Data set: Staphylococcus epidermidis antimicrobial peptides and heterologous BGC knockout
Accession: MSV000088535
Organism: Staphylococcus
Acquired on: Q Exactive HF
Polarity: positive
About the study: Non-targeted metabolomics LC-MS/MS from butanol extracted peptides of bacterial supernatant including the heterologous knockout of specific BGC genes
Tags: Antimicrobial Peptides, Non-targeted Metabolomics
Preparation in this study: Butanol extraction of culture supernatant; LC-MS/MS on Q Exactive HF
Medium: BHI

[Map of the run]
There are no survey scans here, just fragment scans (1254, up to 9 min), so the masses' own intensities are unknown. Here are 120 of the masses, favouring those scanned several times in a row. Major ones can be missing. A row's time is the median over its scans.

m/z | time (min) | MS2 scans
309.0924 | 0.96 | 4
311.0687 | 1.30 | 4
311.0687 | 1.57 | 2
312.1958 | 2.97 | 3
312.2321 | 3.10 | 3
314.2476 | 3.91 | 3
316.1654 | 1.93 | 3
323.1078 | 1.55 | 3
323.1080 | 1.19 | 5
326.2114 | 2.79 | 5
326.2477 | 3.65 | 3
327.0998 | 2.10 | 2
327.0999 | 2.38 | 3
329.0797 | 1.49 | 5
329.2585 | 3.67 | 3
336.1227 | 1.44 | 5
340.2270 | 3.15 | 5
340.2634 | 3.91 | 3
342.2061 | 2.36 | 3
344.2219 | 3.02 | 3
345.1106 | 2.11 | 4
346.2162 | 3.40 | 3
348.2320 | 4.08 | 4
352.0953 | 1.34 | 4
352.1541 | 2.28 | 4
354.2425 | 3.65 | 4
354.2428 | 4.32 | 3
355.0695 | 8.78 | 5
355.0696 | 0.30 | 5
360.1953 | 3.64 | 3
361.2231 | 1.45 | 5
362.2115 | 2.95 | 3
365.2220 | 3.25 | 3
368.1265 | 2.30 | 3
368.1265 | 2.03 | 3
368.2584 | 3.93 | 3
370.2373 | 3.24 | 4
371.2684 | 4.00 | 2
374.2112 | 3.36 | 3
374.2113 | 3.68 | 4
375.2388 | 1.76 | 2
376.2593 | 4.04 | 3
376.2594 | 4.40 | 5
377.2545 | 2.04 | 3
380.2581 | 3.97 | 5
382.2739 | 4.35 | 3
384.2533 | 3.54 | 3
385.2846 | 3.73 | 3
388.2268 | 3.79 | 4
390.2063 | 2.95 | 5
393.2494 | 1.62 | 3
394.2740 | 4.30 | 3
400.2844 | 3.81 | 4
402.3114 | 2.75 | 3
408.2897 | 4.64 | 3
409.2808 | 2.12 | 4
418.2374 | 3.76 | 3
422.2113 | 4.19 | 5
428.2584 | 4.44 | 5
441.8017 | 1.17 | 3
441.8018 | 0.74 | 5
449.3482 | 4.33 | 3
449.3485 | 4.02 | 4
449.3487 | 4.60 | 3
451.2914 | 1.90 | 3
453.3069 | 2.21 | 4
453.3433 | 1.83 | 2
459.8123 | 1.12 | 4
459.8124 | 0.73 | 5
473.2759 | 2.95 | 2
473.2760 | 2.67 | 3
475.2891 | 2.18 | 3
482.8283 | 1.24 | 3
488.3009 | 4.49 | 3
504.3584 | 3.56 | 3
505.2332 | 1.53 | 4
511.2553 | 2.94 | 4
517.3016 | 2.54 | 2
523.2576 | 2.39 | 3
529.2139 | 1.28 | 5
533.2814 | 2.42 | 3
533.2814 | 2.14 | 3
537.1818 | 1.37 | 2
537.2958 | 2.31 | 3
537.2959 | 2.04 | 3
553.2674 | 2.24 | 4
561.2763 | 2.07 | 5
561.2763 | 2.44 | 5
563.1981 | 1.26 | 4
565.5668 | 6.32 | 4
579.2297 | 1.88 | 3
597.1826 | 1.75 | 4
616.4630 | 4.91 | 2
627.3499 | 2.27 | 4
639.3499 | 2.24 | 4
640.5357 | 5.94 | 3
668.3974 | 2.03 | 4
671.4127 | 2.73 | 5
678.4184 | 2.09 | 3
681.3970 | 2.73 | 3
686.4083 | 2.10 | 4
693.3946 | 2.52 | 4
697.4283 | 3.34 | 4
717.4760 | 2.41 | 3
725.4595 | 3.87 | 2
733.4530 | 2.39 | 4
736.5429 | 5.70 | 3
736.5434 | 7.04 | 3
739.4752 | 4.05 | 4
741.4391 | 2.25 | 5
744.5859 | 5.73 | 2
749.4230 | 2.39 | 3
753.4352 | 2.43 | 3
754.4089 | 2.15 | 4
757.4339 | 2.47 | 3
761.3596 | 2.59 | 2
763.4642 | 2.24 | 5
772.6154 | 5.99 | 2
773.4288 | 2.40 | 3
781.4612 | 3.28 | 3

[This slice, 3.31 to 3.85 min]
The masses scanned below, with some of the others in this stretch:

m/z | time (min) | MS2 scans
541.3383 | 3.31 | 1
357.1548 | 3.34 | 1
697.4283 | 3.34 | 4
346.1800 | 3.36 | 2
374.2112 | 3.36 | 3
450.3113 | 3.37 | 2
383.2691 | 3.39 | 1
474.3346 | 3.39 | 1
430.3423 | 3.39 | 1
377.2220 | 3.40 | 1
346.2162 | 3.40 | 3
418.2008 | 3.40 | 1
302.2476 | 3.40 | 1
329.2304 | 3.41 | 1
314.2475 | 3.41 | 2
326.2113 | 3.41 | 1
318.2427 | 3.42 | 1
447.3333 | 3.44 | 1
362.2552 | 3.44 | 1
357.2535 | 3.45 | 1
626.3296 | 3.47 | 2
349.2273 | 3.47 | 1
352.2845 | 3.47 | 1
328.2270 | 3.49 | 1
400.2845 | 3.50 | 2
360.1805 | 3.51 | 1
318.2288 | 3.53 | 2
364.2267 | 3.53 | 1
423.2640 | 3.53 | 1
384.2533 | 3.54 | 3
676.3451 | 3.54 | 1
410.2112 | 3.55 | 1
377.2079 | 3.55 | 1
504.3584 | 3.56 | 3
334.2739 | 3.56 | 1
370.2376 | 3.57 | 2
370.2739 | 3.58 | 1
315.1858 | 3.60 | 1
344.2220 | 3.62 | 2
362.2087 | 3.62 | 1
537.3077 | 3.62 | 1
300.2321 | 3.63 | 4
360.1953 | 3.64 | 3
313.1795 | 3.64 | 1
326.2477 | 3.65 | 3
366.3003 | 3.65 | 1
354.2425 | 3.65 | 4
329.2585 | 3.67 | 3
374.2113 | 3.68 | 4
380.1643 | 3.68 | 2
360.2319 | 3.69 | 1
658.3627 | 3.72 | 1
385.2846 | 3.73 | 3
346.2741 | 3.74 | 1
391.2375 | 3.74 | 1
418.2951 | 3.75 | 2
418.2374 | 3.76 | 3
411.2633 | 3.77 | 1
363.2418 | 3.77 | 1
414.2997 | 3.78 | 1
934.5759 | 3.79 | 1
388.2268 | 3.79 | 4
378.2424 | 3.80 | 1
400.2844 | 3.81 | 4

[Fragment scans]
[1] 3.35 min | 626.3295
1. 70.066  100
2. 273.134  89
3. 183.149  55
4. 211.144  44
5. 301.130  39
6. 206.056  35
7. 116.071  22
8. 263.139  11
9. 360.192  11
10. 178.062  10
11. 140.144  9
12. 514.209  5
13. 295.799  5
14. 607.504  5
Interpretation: C31H44N7O7+; most likely C31H43N7O7 as [M+H]+. No structure assigned.
Peak formulas, by exact mass: 70.066 C4H8N+; 116.071 C5H10NO2+; 140.144 C9H18N+; 178.062 C8H8N3O2+; 183.149 C10H19N2O+; 206.056 C9H8N3O3+; 211.144 C9H17N5O+•; 263.139 C14H19N2O3+; 273.134 C13H21O6+

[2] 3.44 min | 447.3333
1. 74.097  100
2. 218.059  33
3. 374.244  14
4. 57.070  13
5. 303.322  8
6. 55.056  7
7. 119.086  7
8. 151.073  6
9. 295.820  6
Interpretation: Fragments with one fitting formula: 119.086 C9H11+, 74.097 C4H12N+, 57.070 C4H9+. No confident formula. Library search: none.

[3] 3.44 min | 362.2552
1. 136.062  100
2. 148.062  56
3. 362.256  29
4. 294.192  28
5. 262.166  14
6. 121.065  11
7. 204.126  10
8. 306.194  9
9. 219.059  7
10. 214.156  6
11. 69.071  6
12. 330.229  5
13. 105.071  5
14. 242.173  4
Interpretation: Fragments with one fitting formula: 148.062 C6H6N5+, 136.062 C5H6N5+, 121.065 C8H9O+. Possible markers: 136.062 (protonated adenine). Tentative formulas, best first: C19H32N5O2+, score 0.30. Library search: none.

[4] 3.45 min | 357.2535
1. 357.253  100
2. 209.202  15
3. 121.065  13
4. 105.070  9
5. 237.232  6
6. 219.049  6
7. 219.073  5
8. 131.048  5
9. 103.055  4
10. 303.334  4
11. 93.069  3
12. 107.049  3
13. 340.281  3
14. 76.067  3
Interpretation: Ion formula C22H33N2O2+; adduct and structure open.
Peak formulas, by exact mass: 93.069 C7H9+; 103.055 C8H7+; 105.070 C8H9+; 107.049 C7H7O+; 121.065 C8H9O+; 209.202 C13H25N2+; 357.253 precursor

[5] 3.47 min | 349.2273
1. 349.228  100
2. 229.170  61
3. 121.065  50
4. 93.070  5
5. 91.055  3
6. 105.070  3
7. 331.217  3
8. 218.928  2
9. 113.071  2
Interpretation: Ion formula C23H29N2O+; adduct and structure open.
Peak formulas, by exact mass: 91.055 C7H7+; 93.070 C7H9+; 105.070 C8H9+; 121.065 C8H9O+; 229.170 C15H21N2+; 349.228 precursor

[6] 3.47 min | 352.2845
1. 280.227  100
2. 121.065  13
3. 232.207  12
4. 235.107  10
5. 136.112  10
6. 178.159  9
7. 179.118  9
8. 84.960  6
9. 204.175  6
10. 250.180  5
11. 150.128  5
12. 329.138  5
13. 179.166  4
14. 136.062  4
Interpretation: Ion formula C21H38NO3+; adduct and structure open.
Peak formulas, by exact mass: 121.065 C8H9O+; 136.112 C9H14N+; 150.128 C10H16N+; 178.159 C12H20N+; 204.175 C14H22N+; 232.207 C16H26N+; 250.180 C15H24NO2+; 280.227 C17H30NO2+ loss of C4H8O

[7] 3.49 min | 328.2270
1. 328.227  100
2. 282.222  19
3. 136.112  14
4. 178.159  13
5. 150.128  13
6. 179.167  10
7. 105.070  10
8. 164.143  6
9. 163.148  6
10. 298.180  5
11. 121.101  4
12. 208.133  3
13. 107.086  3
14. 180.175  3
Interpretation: Ion formula C21H30NO2+; adduct and structure open.
Peak formulas, by exact mass: 105.070 C8H9+; 107.086 C8H11+; 121.101 C9H13+; 136.112 C9H14N+; 150.128 C10H16N+; 163.148 C12H19+; 164.143 C11H18N+; 178.159 C12H20N+; 180.175 C12H22N+; 208.133 C12H18NO2+; 282.222 C20H28N+ loss of CH2O2; 298.180 C19H24NO2+ loss of C2H6; 328.227 precursor

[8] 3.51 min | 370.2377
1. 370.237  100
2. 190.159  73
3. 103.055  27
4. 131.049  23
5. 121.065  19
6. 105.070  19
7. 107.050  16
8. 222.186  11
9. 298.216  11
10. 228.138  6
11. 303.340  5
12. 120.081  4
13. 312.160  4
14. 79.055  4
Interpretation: Ion formula C23H32NO3+; adduct and structure open.
Peak formulas, by exact mass: 79.055 C6H7+; 103.055 C8H7+; 105.070 C8H9+; 107.050 C7H7O+; 120.081 C8H10N+; 121.065 C8H9O+; 131.049 C9H7O+; 190.159 C13H20N+; 222.186 C14H24NO+; 312.160 C19H22NO3+ loss of C4H10; 370.237 precursor

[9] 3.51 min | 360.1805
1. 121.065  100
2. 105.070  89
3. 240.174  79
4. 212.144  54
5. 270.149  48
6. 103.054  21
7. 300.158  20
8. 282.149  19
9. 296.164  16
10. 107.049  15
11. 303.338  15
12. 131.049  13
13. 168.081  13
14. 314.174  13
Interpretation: C20H26NO5+; most likely C20H25NO5 as [M+H]+. No structure assigned.
Peak formulas, by exact mass: 103.054 C8H7+; 105.070 C8H9+; 107.049 C7H7O+; 121.065 C8H9O+; 131.049 C9H7O+; 168.081 C12H10N+; 212.144 C15H18N+; 240.174 C17H22N+; 270.149 C17H20NO2+ loss of C3H6O3; 282.149 C18H20NO2+ loss of C2H6O3

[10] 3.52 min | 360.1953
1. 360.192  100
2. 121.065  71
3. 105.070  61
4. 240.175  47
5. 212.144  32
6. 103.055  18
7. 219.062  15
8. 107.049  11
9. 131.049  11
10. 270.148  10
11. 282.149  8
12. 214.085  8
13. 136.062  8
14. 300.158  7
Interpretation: Neutral losses: C6H6 to 282.149. Tentative formulas, best first: C24H26NO2+, score 0.56. If C24H26NO2+: peaks explained: 282.149 C18H20NO2+, 240.175 C17H22N+, 212.144 C15H18N+, 131.049 C9H7O+, 121.065 C8H9O+, 107.049 C7H7O+, 105.070 C8H9+, 103.055 C8H7+. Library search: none.

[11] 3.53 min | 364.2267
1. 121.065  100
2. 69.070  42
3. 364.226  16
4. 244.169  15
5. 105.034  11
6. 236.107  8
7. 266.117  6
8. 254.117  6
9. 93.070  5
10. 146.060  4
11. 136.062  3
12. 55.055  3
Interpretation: Ion formula C24H30NO2+; adduct and structure open. This ion alone may not settle the call.
Peak formulas, by exact mass: 69.070 C5H9+; 93.070 C7H9+; 105.034 C7H5O+; 121.065 C8H9O+; 236.107 C16H14NO+; 244.169 C16H22NO+; 254.117 C16H16NO2+; 364.226 precursor

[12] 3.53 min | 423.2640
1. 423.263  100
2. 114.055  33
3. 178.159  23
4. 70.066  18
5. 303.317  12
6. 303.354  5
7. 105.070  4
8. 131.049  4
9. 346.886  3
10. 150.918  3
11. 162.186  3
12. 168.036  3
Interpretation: Tentative composition C26H35N2O3+.
Peak formulas, by exact mass: 70.066 C4H8N+; 105.070 C8H9+; 114.055 C5H8NO2+; 131.049 C9H7O+; 178.159 C12H20N+; 423.263 precursor

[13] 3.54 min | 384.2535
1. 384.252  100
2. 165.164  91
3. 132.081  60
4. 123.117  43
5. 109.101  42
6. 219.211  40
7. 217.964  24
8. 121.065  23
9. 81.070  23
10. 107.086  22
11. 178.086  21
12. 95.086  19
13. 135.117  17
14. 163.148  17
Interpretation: Tentative composition C24H34NO3+.
Peak formulas, by exact mass: 81.070 C6H9+; 95.086 C7H11+; 107.086 C8H11+; 109.101 C8H13+; 121.065 C8H9O+; 123.117 C9H15+; 132.081 C9H10N+; 135.117 C10H15+; 163.148 C12H19+; 165.164 C12H21+; 178.086 C10H12NO2+; 219.211 C16H27+; 384.252 precursor

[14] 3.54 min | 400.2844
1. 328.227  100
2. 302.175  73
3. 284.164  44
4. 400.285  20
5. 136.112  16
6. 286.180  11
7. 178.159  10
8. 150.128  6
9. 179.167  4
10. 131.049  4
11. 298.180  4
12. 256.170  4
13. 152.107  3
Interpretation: Ion formula C25H38NO3+; adduct and structure open.
Peak formulas, by exact mass: 131.049 C9H7O+; 136.112 C9H14N+; 150.128 C10H16N+; 178.159 C12H20N+; 256.170 C17H22NO+; 284.164 C18H22NO2+; 298.180 C19H24NO2+; 302.175 C18H24NO3+ loss of C7H14; 400.285 precursor

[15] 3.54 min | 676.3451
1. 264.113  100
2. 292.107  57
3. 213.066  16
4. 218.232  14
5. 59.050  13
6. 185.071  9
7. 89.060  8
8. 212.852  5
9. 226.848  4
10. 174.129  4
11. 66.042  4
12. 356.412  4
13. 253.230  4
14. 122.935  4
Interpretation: Fragments with one fitting formula: 89.060 C4H9O2+, 59.050 C3H7O+. No confident formula. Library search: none.

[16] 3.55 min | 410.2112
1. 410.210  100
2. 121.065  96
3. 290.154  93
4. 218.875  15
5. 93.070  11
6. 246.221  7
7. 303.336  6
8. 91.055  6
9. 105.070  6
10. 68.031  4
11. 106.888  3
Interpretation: Tentative formulas, best first: C28H28NO2+, score 0.88. If right, neutral C28H27NO2, [M+H]+. If C28H28NO2+: fragments: 290.154 C20H20NO+, 121.065 C8H9O+, 105.070 C8H9+, 93.070 C7H9+, 91.055 C7H7+. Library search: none.

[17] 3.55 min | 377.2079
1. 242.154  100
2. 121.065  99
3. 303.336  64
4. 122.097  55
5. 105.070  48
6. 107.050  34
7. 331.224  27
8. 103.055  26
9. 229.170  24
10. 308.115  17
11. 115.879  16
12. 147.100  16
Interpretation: Fragments with one fitting formula: 122.097 C8H12N+, 121.065 C8H9O+, 107.050 C7H7O+, 105.070 C8H9+, 103.055 C8H7+. No confident formula. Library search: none.

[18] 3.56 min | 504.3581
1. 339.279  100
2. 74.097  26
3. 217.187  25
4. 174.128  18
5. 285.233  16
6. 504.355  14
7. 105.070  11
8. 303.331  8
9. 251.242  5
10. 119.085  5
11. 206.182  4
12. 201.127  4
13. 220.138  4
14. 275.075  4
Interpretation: Fragments with one fitting formula: 174.128 C12H16N+, 105.070 C8H9+. Tentative formulas, best first: C32H46N3O2+, score 0.10. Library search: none.

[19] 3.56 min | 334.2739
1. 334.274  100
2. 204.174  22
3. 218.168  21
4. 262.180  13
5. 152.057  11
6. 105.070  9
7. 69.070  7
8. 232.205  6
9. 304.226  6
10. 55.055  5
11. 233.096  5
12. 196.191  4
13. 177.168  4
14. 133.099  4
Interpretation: Ion formula C21H36NO2+; adduct and structure open.
Candidates, with the chance of each: CC1CCC(C(C)C)C(OCC(O)CNC(C)c2ccccc2)C1 as [M+H]+, p=0.08; pregnenolone, CC(=O)C1CCC2C3CC=C4CC(O)CCC4(C)C3CCC12C as [M+NH4]+, p=0.08; none of these, p=0.84
Peak formulas, by exact mass: 55.055 C4H7+; 69.070 C5H9+; 105.070 C8H9+; 204.174 C14H22N+; 218.168 C15H22O+•; 262.180 C16H24NO2+ loss of C5H12; 334.274 precursor

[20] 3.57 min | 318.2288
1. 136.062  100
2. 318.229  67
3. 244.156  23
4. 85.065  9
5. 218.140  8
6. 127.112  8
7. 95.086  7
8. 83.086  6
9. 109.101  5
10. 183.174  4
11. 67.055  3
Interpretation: Fragments with one fitting formula: 136.062 C5H6N5+, 127.112 C8H15O+, 109.101 C8H13+, 95.086 C7H11+, 85.065 C5H9O+, 83.086 C6H11+. Possible markers: 136.062 (protonated adenine). Tentative formulas, best first: C17H28N5O+, score 0.35. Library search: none.

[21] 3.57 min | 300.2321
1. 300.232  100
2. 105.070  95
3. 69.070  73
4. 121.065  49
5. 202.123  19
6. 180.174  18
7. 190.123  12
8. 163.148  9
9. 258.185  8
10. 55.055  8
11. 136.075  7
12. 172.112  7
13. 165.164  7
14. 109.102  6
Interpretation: Ion formula C20H30NO+; adduct and structure open.
Peak formulas, by exact mass: 55.055 C4H7+; 69.070 C5H9+; 105.070 C8H9+; 109.102 C8H13+; 121.065 C8H9O+; 136.075 C8H10NO+; 163.148 C12H19+; 165.164 C12H21+; 172.112 C12H14N+; 180.174 C12H22N+; 190.123 C12H16NO+; 202.123 C13H16NO+ loss of C7H14; 258.185 C17H24NO+ loss of C3H6; 300.232 precursor

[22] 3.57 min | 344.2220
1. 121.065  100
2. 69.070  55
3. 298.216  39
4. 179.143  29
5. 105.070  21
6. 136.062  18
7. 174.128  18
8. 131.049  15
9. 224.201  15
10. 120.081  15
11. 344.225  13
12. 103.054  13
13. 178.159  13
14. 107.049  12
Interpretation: Ion formula C21H30NO3+; adduct and structure open.
Peak formulas, by exact mass: 69.070 C5H9+; 103.054 C8H7+; 105.070 C8H9+; 107.049 C7H7O+; 120.081 C8H10N+; 121.065 C8H9O+; 131.049 C9H7O+; 174.128 C12H16N+; 178.159 C12H20N+; 179.143 C12H19O+; 224.201 C14H26NO+; 298.216 C20H28NO+ loss of CH2O2; 344.225 precursor

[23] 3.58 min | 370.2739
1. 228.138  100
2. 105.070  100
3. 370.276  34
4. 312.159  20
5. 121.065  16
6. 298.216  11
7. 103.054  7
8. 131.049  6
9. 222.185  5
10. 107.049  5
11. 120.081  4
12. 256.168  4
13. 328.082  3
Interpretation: Tentative composition C24H36NO2+.
Peak formulas, by exact mass: 103.054 C8H7+; 105.070 C8H9+; 107.049 C7H7O+; 121.065 C8H9O+; 131.049 C9H7O+; 228.138 C15H18NO+; 370.276 precursor

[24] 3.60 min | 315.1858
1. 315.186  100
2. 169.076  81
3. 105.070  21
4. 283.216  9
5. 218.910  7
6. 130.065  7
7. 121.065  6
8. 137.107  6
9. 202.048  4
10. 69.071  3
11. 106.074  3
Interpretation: Fragments with one fitting formula: 137.107 C8H13N2+, 130.065 C9H8N+, 121.065 C8H9O+, 105.070 C8H9+. No confident formula. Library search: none.

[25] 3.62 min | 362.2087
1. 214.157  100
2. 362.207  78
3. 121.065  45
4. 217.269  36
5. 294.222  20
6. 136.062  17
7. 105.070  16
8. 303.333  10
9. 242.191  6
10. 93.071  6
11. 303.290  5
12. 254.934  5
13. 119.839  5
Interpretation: Fragments with one fitting formula: 136.062 C5H6N5+, 121.065 C8H9O+, 105.070 C8H9+. Possible markers: 136.062 (protonated adenine). No confident formula. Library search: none.

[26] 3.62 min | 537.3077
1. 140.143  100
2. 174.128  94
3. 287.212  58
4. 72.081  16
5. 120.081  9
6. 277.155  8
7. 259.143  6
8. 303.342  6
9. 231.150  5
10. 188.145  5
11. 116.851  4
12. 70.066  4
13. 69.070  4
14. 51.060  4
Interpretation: Fragments with one fitting formula: 174.128 C12H16N+, 140.143 C9H18N+, 120.081 C8H10N+, 72.081 C4H10N+. No confident formula. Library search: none.

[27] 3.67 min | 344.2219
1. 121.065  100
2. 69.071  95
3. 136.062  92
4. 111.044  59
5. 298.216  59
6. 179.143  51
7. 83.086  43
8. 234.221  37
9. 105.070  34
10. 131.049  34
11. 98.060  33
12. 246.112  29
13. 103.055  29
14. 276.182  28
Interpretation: Ion formula C21H30NO3+; adduct and structure open.
Peak formulas, by exact mass: 69.071 C5H9+; 83.086 C6H11+; 98.060 C5H8NO+; 103.055 C8H7+; 105.070 C8H9+; 111.044 C6H7O2+; 121.065 C8H9O+; 131.049 C9H7O+; 179.143 C12H19O+; 246.112 C14H16NO3+ loss of C7H14

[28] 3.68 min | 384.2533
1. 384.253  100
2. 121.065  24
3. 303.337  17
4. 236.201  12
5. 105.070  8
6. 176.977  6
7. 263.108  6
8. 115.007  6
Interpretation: Tentative composition C24H34NO3+.
Candidates for C24H33NO3 [M+H]+, with the chance of each: COc1ccc(CNCC(CO)C2(c3ccccc3)CCOC(C)(C)C2)cc1, p=0.16; none of these, p=0.84
Peak formulas, by exact mass: 105.070 C8H9+; 121.065 C8H9O+; 236.201 C15H26NO+; 384.253 precursor

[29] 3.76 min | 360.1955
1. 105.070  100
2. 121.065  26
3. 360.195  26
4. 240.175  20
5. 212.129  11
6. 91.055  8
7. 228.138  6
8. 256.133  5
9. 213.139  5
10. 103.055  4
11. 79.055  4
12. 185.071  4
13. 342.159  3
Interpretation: Tentative composition C16H30N3O4S+. The call may need more than this one scan.
Candidates for C16H29N3O4S [M+H]+, with the chance of each: Met-Pro-Ile, CCC(C)C(NC(=O)C1CCCN1C(=O)C(N)CCSC)C(=O)O, p=0.10; Met-Pro-Leu, CSCCC(N)C(=O)N1CCCC1C(=O)NC(CC(C)C)C(=O)O, p=0.08; none of these, p=0.82
Peak formulas, by exact mass: 91.055 C7H7+; 105.070 C8H9+; 121.065 C8H9O+; 212.129 C11H18NO3+; 213.139 C14H17N2+; 228.138 C15H18NO+; 256.133 C8H22N3O4S+; 360.195 precursor

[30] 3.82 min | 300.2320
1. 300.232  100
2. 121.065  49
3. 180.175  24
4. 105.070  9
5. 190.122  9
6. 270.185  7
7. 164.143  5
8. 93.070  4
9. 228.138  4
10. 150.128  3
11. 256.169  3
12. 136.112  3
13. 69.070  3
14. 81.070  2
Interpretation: Ion formula C20H30NO+; adduct and structure open.
Peak formulas, by exact mass: 69.070 C5H9+; 81.070 C6H9+; 93.070 C7H9+; 105.070 C8H9+; 121.065 C8H9O+; 136.112 C9H14N+; 150.128 C10H16N+; 164.143 C11H18N+; 180.175 C12H22N+; 270.185 C18H24NO+ loss of C2H6; 300.232 precursor

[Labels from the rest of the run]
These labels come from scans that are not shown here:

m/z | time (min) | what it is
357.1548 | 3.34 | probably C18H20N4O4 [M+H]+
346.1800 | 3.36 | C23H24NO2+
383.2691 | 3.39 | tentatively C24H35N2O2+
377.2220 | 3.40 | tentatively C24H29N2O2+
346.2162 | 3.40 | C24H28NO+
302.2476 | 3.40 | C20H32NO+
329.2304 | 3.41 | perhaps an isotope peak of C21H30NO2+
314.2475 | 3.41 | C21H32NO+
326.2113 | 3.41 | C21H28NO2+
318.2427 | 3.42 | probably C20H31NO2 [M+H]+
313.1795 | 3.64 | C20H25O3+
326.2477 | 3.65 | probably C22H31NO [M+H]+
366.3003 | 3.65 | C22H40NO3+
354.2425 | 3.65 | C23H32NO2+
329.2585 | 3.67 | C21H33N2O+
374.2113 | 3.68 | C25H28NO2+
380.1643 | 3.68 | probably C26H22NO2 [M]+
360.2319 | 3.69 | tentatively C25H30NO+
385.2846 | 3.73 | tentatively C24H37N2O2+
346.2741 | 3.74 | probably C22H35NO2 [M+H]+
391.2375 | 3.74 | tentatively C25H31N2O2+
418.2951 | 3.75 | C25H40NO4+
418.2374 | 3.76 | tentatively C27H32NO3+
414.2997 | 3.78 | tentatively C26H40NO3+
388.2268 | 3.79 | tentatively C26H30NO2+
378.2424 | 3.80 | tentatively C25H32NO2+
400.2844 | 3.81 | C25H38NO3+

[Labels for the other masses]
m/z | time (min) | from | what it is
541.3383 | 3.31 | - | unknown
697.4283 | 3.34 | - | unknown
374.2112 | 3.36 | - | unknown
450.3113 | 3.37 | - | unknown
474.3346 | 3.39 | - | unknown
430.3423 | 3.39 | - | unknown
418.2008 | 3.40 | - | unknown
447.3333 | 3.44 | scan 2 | unknown
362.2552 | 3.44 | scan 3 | unknown
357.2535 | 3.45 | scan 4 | C22H33N2O2+
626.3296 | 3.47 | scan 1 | probably C31H43N7O7 [M+H]+
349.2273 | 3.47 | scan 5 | C23H29N2O+
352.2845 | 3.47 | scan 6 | C21H38NO3+
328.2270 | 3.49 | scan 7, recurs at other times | C21H30NO2+ (perhaps background, or a peak's tail)
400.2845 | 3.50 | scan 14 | C25H38NO3+
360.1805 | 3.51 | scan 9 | probably C20H25NO5 [M+H]+
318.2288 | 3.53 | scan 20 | unknown
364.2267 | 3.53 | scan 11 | probably C24H30NO2+
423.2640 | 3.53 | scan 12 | tentatively C26H35N2O3+
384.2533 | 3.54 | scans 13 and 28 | tentatively C24H34NO3+
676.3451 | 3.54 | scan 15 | unknown
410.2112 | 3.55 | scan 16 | unknown
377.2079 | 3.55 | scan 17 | unknown
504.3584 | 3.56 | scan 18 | unknown
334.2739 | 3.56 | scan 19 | C21H36NO2+
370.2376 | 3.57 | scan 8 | C23H32NO3+
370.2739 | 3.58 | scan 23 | tentatively C24H36NO2+
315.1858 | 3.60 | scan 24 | unknown
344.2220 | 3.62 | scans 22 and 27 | C21H30NO3+
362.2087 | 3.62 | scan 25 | unknown
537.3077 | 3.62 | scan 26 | unknown
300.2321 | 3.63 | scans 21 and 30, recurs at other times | C20H30NO+ (perhaps background, or a peak's tail)
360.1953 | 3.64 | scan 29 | tentatively C16H30N3O4S+
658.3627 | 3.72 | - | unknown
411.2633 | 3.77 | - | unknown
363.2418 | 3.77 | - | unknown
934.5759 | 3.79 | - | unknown